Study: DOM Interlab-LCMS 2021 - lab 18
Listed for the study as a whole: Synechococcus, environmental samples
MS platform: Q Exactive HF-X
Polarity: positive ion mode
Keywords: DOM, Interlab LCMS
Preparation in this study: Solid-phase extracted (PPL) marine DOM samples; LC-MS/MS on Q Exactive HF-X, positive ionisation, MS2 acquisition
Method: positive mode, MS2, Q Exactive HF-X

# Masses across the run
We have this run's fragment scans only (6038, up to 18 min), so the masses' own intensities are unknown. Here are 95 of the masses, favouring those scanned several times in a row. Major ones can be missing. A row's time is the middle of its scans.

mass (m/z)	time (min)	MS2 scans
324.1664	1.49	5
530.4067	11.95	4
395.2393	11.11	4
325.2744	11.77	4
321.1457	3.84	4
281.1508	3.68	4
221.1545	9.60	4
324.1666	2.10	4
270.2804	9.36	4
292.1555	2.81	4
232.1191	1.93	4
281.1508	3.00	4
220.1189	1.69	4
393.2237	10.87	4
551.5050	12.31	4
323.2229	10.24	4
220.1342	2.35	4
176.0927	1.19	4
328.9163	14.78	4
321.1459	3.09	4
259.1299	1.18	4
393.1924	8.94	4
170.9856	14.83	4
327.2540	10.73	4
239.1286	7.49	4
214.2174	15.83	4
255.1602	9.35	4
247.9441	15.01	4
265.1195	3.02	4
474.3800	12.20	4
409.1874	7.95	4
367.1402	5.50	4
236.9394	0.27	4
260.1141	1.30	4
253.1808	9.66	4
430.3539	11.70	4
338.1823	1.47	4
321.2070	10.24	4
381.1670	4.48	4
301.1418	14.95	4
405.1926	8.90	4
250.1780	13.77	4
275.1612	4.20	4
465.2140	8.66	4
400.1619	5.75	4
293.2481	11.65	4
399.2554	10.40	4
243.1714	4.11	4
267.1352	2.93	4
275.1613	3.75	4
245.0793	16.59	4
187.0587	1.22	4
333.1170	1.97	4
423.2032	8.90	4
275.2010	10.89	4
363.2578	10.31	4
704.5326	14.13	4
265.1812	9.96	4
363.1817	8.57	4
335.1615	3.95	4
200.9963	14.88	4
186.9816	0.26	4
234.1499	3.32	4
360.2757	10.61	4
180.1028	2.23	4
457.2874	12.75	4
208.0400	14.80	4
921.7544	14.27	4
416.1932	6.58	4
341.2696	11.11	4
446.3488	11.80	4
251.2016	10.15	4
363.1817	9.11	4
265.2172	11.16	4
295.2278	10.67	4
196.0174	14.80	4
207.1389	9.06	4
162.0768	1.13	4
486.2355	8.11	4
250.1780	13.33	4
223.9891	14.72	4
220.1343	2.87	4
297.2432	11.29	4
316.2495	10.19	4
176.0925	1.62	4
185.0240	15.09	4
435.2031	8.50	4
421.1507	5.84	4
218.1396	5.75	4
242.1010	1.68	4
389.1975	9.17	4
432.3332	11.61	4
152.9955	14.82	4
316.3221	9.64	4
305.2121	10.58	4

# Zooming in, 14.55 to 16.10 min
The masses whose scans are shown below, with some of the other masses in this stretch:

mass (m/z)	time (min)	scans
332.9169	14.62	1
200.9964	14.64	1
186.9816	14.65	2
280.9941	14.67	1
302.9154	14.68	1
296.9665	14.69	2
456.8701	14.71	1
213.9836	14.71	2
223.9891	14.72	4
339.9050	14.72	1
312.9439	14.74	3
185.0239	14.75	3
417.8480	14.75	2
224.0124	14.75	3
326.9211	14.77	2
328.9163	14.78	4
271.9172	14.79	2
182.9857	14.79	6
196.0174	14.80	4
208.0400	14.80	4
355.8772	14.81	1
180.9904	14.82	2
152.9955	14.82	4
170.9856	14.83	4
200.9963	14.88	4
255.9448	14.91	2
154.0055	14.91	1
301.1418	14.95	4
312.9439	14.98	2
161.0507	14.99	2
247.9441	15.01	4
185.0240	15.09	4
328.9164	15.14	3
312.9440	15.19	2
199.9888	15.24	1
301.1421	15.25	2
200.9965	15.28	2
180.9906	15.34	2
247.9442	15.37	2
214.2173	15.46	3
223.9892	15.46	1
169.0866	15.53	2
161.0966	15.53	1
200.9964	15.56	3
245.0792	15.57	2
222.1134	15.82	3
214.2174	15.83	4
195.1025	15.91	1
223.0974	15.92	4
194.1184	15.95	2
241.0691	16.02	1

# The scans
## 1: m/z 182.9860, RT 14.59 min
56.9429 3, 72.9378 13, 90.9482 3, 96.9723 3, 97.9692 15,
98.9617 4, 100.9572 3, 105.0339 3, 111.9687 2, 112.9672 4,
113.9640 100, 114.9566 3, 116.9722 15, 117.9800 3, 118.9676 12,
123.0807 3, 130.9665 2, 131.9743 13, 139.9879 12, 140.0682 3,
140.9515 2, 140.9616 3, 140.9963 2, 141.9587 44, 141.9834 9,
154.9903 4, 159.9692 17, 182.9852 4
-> Reads as inorganic or metal-containing ion. Estimated probability 0.80.

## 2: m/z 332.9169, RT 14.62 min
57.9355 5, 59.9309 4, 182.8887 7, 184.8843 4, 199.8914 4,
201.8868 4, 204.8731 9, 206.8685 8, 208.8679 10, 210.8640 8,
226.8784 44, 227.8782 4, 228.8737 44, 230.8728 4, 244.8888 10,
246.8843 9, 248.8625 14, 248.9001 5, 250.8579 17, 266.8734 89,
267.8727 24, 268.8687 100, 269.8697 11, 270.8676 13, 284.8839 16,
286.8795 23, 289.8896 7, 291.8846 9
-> Reads as inorganic or metal-containing ion. Estimated probability 0.65.

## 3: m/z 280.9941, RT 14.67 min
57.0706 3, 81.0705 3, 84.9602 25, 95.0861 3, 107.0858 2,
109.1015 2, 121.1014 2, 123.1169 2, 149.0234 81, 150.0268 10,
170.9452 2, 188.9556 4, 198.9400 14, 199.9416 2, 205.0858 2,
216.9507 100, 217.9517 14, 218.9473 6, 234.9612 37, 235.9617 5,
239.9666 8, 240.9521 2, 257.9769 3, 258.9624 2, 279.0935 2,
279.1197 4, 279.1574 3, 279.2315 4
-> Reads as inorganic or metal-containing ion. Estimated probability 0.80.

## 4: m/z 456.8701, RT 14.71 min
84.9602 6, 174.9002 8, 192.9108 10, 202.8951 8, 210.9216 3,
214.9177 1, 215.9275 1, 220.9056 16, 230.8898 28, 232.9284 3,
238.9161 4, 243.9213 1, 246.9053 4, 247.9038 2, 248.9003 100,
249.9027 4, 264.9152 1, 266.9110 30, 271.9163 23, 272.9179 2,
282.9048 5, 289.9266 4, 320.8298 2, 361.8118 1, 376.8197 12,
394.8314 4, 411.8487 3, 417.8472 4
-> Reads as inorganic or metal-containing ion. Estimated probability 0.80.

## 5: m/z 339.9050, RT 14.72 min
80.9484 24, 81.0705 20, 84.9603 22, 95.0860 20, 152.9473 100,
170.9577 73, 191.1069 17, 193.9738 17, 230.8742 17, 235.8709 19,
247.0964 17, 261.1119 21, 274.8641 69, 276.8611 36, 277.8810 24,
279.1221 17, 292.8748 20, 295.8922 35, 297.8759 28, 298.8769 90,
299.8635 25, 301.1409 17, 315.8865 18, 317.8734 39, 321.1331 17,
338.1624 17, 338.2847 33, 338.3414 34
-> Small ions: 95.0860 C7H11+, 81.0705 C6H9+.

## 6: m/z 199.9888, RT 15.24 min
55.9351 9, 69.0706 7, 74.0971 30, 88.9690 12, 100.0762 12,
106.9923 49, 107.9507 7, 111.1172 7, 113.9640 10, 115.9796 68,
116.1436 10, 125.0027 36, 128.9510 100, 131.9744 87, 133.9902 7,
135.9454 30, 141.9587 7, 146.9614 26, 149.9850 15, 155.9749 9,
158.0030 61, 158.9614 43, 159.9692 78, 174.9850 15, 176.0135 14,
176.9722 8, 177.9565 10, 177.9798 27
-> Reads as inorganic or metal-containing ion. Estimated probability 0.80.

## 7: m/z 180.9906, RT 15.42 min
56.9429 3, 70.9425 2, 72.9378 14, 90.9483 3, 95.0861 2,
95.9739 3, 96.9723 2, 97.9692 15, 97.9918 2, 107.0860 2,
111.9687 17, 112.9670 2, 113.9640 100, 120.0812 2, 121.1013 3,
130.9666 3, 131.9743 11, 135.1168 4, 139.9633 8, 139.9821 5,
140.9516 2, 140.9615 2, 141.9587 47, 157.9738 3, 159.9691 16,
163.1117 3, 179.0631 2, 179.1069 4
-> Reads as inorganic or metal-containing ion. Estimated probability 0.80.

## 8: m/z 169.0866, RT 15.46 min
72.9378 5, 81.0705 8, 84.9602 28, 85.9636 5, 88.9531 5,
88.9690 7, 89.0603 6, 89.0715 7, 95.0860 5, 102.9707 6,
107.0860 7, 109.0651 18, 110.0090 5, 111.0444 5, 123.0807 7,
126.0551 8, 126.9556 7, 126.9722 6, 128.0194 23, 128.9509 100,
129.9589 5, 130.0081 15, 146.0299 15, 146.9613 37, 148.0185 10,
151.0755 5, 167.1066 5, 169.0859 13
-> Ion C9H13O3+, likely [M+H]+ of C9H12O3; structure open. Much of the strong signal is not assigned to this ion.

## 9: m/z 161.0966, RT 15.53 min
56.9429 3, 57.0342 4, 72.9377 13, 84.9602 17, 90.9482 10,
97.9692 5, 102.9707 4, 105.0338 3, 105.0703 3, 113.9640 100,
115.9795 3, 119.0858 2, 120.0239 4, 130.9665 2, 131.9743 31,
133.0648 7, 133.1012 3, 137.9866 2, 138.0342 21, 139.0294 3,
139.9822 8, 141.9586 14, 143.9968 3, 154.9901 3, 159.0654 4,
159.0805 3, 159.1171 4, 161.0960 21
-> Best ion formula, uncertain: C11H13O+. The call may need more than this one scan. Much of the strong signal is not assigned to this ion.

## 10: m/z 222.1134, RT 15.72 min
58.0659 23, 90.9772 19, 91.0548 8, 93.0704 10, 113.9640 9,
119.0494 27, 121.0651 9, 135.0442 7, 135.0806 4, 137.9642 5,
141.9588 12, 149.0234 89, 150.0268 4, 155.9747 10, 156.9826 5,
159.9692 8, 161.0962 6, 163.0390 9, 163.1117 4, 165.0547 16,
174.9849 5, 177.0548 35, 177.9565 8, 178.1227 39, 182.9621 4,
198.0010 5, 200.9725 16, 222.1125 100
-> The ion is C12H16NO3+. Estimated probability 1.00.
Peak formulas, by exact mass:
- 58.0659 C3H8N+ loss of C9H8O3
- 91.0548 C7H7+ loss of C5H9NO3
- 93.0704 C7H9+ loss of C5H7NO3
- 119.0494 C8H7O+ loss of C4H9NO2
- 121.0651 C8H9O+ loss of C4H7NO2
- 135.0442 C8H7O2+ loss of C4H9NO
- 135.0806 C9H11O+ loss of C3H5NO2
- 149.0234 C8H5O3+ loss of C4H11N
- 161.0962 C11H13O+ loss of CH3NO2
- 163.0390 C9H7O3+ loss of C3H9N
- 163.1117 C11H15O+ loss of CHNO2
- 165.0547 C9H9O3+ loss of C3H7N
- 177.0548 C10H9O3+ loss of C2H7N
- 178.1227 C11H16NO+ loss of CO2
- 222.1125 C12H16NO3+ precursor
Possible structures for C12H16NO3 [M]+ (probability):
- C[N+](C)(C)CC(=O)c1ccc(C(=O)O)cc1 (in silico) (0.10)
- [2-(1,3-benzodioxol-5-yl)-2-oxoethyl]-trimethylazanium, C[N+](C)(C)CC(=O)c1ccc2c(c1)OCO2 (0.03)
- not listed (0.87)

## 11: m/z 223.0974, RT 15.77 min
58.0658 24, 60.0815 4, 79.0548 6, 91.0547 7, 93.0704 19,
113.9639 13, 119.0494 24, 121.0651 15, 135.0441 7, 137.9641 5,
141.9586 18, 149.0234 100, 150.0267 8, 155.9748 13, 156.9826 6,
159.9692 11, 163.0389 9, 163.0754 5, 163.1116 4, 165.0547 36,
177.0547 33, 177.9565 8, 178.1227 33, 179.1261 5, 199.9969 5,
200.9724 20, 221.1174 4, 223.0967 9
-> Ion C12H15O4+, likely [M+H]+ of C12H14O4; structure open. Estimated probability 0.96.
Peak formulas, by exact mass:
- 79.0548 C6H7+ loss of C6H8O4
- 91.0547 C7H7+ loss of C5H8O4
- 93.0704 C7H9+ loss of C5H6O4
- 119.0494 C8H7O+ loss of C4H8O3
- 121.0651 C8H9O+ loss of C4H6O3
- 135.0441 C8H7O2+ loss of C4H8O2
- 149.0234 C8H5O3+ loss of C4H10O
- 163.0389 C9H7O3+ loss of C3H8O
- 163.0754 C10H11O2+ loss of C2H4O2
- 165.0547 C9H9O3+ loss of C3H6O
- 177.0547 C10H9O3+ loss of C2H6O
- 223.0967 C12H15O4+ precursor

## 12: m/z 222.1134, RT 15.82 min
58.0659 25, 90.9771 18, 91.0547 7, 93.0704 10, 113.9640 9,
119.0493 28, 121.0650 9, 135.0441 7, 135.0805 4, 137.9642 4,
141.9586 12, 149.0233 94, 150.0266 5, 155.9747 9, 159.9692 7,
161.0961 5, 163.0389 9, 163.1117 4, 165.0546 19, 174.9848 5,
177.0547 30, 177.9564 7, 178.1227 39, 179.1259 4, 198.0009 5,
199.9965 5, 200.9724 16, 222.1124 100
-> The ion is C12H16NO3+. Estimated probability 1.00.
Peak formulas, by exact mass:
- 58.0659 C3H8N+ loss of C9H8O3
- 91.0547 C7H7+ loss of C5H9NO3
- 93.0704 C7H9+ loss of C5H7NO3
- 119.0493 C8H7O+ loss of C4H9NO2
- 121.0650 C8H9O+ loss of C4H7NO2
- 135.0441 C8H7O2+ loss of C4H9NO
- 135.0805 C9H11O+ loss of C3H5NO2
- 149.0233 C8H5O3+ loss of C4H11N
- 161.0961 C11H13O+ loss of CH3NO2
- 163.0389 C9H7O3+ loss of C3H9N
- 163.1117 C11H15O+ loss of CHNO2
- 165.0546 C9H9O3+ loss of C3H7N
- 177.0547 C10H9O3+ loss of C2H7N
- 178.1227 C11H16NO+ loss of CO2
- 222.1124 C12H16NO3+ precursor
Possible structures for C12H16NO3 [M]+ (probability):
- C[N+](C)(C)CC(=O)c1ccc(C(=O)O)cc1 (in silico) (0.10)
- [2-(1,3-benzodioxol-5-yl)-2-oxoethyl]-trimethylazanium, C[N+](C)(C)CC(=O)c1ccc2c(c1)OCO2 (0.03)
- not listed (0.87)

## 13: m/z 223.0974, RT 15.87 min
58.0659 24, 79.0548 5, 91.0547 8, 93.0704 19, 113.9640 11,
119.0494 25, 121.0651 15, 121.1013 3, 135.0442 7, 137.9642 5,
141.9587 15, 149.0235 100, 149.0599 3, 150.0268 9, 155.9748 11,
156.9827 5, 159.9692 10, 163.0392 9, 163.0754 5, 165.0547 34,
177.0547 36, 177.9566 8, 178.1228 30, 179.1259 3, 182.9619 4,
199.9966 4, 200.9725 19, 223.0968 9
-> Ion C12H15O4+, likely [M+H]+ of C12H14O4; structure open. Estimated probability 0.96.
Peak formulas, by exact mass:
- 79.0548 C6H7+ loss of C6H8O4
- 91.0547 C7H7+ loss of C5H8O4
- 93.0704 C7H9+ loss of C5H6O4
- 119.0494 C8H7O+ loss of C4H8O3
- 121.0651 C8H9O+ loss of C4H6O3
- 135.0442 C8H7O2+ loss of C4H8O2
- 149.0235 C8H5O3+ loss of C4H10O
- 163.0392 C9H7O3+ loss of C3H8O
- 163.0754 C10H11O2+ loss of C2H4O2
- 165.0547 C9H9O3+ loss of C3H6O
- 177.0547 C10H9O3+ loss of C2H6O
- 223.0968 C12H15O4+ precursor

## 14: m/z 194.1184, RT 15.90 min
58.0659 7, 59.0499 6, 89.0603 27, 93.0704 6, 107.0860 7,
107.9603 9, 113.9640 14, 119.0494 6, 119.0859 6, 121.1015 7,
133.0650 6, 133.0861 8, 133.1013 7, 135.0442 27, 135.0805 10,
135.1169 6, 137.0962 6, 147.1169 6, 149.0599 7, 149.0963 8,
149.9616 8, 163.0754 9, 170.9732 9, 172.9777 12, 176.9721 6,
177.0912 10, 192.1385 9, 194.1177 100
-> The ion is C11H16NO2+. Estimated probability 0.99.
Peak formulas, by exact mass:
- 58.0659 C3H8N+ loss of C8H8O2
- 59.0499 C3H7O+ loss of C8H9NO
- 93.0704 C7H9+ loss of C4H7NO2
- 107.0860 C8H11+ loss of C3H5NO2
- 119.0494 C8H7O+ loss of C3H9NO
- 119.0859 C9H11+ loss of C2H5NO2
- 121.1015 C9H13+ loss of C2H3NO2
- 133.0650 C9H9O+ loss of C2H7NO
- 133.1013 C10H13+ loss of CH3NO2
- 135.0442 C8H7O2+ loss of C3H9N
- 135.0805 C9H11O+ loss of C2H5NO
- 135.1169 C10H15+ loss of CHNO2
- 137.0962 C9H13O+ loss of C2H3NO
- 149.0599 C9H9O2+ loss of C2H7N
- 149.0963 C10H13O+ loss of CH3NO
- 163.0754 C10H11O2+ loss of CH5N
- 177.0912 C11H13O2+ loss of NH3
- 194.1177 C11H16NO2+ precursor
Possible structures for C11H15NO2 [M+H]+ (probability):
- 3,4-Methylenedioxy-N-methylamphetamine (MDMA), CNC(C)Cc1ccc2c(c1)OCO2 (0.06)
- 1,3-Benzodioxolylbutanamine, CCC(N)Cc1ccc2c(c1)OCO2 (0.04)
- not listed (0.90)

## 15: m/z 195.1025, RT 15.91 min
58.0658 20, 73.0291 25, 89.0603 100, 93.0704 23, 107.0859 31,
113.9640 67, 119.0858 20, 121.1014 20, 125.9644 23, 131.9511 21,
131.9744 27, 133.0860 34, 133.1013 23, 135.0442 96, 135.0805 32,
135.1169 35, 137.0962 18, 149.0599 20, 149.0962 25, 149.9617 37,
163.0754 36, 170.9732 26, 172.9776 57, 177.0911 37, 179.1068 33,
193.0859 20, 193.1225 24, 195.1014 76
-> The ion is C11H15O3+. Estimated probability 0.99.
Peak formulas, by exact mass:
- 73.0291 C3H5O2+ loss of C8H10O
- 93.0704 C7H9+ loss of C4H6O3
- 107.0859 C8H11+ loss of C3H4O3
- 119.0858 C9H11+ loss of C2H4O3
- 121.1014 C9H13+ loss of C2H2O3
- 133.1013 C10H13+ loss of CH2O3
- 135.0442 C8H7O2+ loss of C3H8O
- 135.0805 C9H11O+ loss of C2H4O2
- 137.0962 C9H13O+ loss of C2H2O2
- 149.0599 C9H9O2+ loss of C2H6O
- 149.0962 C10H13O+ loss of CH2O2
- 163.0754 C10H11O2+ loss of CH4O
- 177.0911 C11H13O2+ loss of H2O
- 195.1014 C11H15O3+ precursor

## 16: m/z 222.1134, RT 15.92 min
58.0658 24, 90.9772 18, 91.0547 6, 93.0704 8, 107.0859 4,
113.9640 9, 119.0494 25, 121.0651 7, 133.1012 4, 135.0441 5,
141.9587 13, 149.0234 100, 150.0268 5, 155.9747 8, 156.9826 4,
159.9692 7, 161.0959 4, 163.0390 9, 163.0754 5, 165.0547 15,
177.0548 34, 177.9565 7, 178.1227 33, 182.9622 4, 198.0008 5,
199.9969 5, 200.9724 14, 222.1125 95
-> The ion is C12H16NO3+. Estimated probability 1.00.
Peak formulas, by exact mass:
- 58.0658 C3H8N+ loss of C9H8O3
- 91.0547 C7H7+ loss of C5H9NO3
- 93.0704 C7H9+ loss of C5H7NO3
- 119.0494 C8H7O+ loss of C4H9NO2
- 121.0651 C8H9O+ loss of C4H7NO2
- 133.1012 C10H13+ loss of C2H3NO3
- 135.0441 C8H7O2+ loss of C4H9NO
- 149.0234 C8H5O3+ loss of C4H11N
- 161.0959 C11H13O+ loss of CH3NO2
- 163.0390 C9H7O3+ loss of C3H9N
- 163.0754 C10H11O2+ loss of C2H5NO
- 165.0547 C9H9O3+ loss of C3H7N
- 177.0548 C10H9O3+ loss of C2H7N
- 178.1227 C11H16NO+ loss of CO2
- 222.1125 C12H16NO3+ precursor
Possible structures for C12H16NO3 [M]+ (probability):
- C[N+](C)(C)CC(=O)c1ccc(C(=O)O)cc1 (in silico) (0.10)
- [2-(1,3-benzodioxol-5-yl)-2-oxoethyl]-trimethylazanium, C[N+](C)(C)CC(=O)c1ccc2c(c1)OCO2 (0.03)
- not listed (0.87)

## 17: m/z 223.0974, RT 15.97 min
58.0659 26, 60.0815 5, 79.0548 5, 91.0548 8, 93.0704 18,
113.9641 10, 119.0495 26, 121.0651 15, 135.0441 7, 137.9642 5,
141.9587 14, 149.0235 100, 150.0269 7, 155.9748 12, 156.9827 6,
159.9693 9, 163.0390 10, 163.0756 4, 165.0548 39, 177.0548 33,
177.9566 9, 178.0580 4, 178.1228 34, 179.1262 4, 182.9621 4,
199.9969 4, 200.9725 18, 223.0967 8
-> Ion C12H15O4+, likely [M+H]+ of C12H14O4; structure open. Estimated probability 0.96.
Peak formulas, by exact mass:
- 79.0548 C6H7+ loss of C6H8O4
- 91.0548 C7H7+ loss of C5H8O4
- 93.0704 C7H9+ loss of C5H6O4
- 119.0495 C8H7O+ loss of C4H8O3
- 121.0651 C8H9O+ loss of C4H6O3
- 135.0441 C8H7O2+ loss of C4H8O2
- 149.0235 C8H5O3+ loss of C4H10O
- 163.0390 C9H7O3+ loss of C3H8O
- 163.0756 C10H11O2+ loss of C2H4O2
- 165.0548 C9H9O3+ loss of C3H6O
- 177.0548 C10H9O3+ loss of C2H6O
- 223.0967 C12H15O4+ precursor

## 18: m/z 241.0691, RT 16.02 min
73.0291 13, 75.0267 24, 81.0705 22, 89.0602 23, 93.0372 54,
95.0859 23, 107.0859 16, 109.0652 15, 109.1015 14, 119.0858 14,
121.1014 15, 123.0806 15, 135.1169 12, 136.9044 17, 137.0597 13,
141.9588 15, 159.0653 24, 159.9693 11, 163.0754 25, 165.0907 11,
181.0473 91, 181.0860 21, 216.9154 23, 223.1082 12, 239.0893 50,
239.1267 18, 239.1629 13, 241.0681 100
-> Ion C9H14NaO6+, likely [M+Na]+ of C9H14O6; structure open. Estimated probability 0.97.
Peak formulas, by exact mass:
- 73.0291 C3H5O2+ loss of C6H9NaO4
- 81.0705 C6H9+ loss of C3H5NaO6
- 89.0602 C4H9O2+ loss of C5H5NaO4
- 95.0859 C7H11+ loss of C2H3NaO6
- 109.0652 C7H9O+ loss of C2H5NaO5
- 123.0806 C8H11O+ loss of CH3NaO5
- 137.0597 C8H9O2+
- 159.0653 C7H11O4+ loss of C2H3NaO2
- 181.0473 C7H10NaO4+ loss of C2H4O2
- 241.0681 C9H14NaO6+ precursor
Possible structures for C9H14O6 [M+Na]+ (probability):
- triacetin, CC(=O)OCC(COC(C)=O)OC(C)=O (0.19)
- not listed (0.81)

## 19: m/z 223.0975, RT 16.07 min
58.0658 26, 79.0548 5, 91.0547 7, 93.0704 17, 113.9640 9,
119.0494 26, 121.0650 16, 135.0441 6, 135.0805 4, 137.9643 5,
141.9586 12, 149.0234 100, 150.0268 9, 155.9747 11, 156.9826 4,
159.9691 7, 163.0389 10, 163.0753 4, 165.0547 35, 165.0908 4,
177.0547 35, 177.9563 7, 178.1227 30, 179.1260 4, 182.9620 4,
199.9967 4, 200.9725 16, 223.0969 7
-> Ion C12H15O4+, likely [M+H]+ of C12H14O4; structure open. Estimated probability 0.96.
Peak formulas, by exact mass:
- 79.0548 C6H7+ loss of C6H8O4
- 91.0547 C7H7+ loss of C5H8O4
- 93.0704 C7H9+ loss of C5H6O4
- 119.0494 C8H7O+ loss of C4H8O3
- 121.0650 C8H9O+ loss of C4H6O3
- 135.0441 C8H7O2+ loss of C4H8O2
- 149.0234 C8H5O3+ loss of C4H10O
- 163.0389 C9H7O3+ loss of C3H8O
- 163.0753 C10H11O2+ loss of C2H4O2
- 165.0547 C9H9O3+ loss of C3H6O
- 177.0547 C10H9O3+ loss of C2H6O
- 223.0969 C12H15O4+ precursor

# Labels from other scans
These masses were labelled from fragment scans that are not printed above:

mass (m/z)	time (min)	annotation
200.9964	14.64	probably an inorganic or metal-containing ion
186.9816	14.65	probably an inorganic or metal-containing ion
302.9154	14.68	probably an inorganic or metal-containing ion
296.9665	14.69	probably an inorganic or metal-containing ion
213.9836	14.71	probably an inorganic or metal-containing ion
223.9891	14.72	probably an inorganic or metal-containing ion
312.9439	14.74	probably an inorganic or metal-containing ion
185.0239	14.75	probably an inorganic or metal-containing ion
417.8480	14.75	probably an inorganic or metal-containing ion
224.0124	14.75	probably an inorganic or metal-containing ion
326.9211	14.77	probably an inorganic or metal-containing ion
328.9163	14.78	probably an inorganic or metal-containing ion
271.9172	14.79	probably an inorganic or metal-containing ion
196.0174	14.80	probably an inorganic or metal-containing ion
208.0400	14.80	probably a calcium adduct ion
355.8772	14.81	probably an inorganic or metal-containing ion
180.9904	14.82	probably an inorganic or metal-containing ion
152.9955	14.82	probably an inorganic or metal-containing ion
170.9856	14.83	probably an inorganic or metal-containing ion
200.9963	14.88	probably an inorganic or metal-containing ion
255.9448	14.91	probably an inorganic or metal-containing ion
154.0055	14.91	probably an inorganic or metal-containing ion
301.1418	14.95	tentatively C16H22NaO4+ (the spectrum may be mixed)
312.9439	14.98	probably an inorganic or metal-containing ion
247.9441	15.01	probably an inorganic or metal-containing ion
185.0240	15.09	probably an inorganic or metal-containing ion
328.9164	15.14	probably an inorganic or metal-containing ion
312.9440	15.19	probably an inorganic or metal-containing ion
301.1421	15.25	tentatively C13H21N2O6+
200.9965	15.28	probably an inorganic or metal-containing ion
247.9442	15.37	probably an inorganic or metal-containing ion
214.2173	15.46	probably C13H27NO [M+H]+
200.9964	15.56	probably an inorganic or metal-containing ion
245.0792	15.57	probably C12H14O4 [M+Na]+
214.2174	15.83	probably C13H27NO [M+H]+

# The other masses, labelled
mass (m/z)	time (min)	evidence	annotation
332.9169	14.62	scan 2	probably an inorganic or metal-containing ion
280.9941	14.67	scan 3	probably an inorganic or metal-containing ion
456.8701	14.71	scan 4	probably an inorganic or metal-containing ion
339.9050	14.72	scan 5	no label
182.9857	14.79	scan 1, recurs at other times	probably an inorganic or metal-containing ion (perhaps background, or a peak's tail)
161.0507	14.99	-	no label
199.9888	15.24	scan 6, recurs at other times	probably an inorganic or metal-containing ion (perhaps background, or a peak's tail)
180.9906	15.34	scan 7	probably an inorganic or metal-containing ion
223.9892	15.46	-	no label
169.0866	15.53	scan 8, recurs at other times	probably C9H12O3 [M+H]+ (the spectrum may be mixed) (perhaps background, or a peak's tail)
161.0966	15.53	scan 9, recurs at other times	tentatively C11H13O+ (the spectrum may be mixed) (perhaps background, or a peak's tail)
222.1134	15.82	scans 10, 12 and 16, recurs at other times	C12H16NO3+ (perhaps background, or a peak's tail)
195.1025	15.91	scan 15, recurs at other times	C11H15O3+ (perhaps background, or a peak's tail)
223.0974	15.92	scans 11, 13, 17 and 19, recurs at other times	probably C12H14O4 [M+H]+ (perhaps background, or a peak's tail)
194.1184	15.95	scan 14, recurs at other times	C11H16NO2+ (perhaps background, or a peak's tail)
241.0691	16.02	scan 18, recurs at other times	probably C9H14O6 [M+Na]+ (perhaps background, or a peak's tail)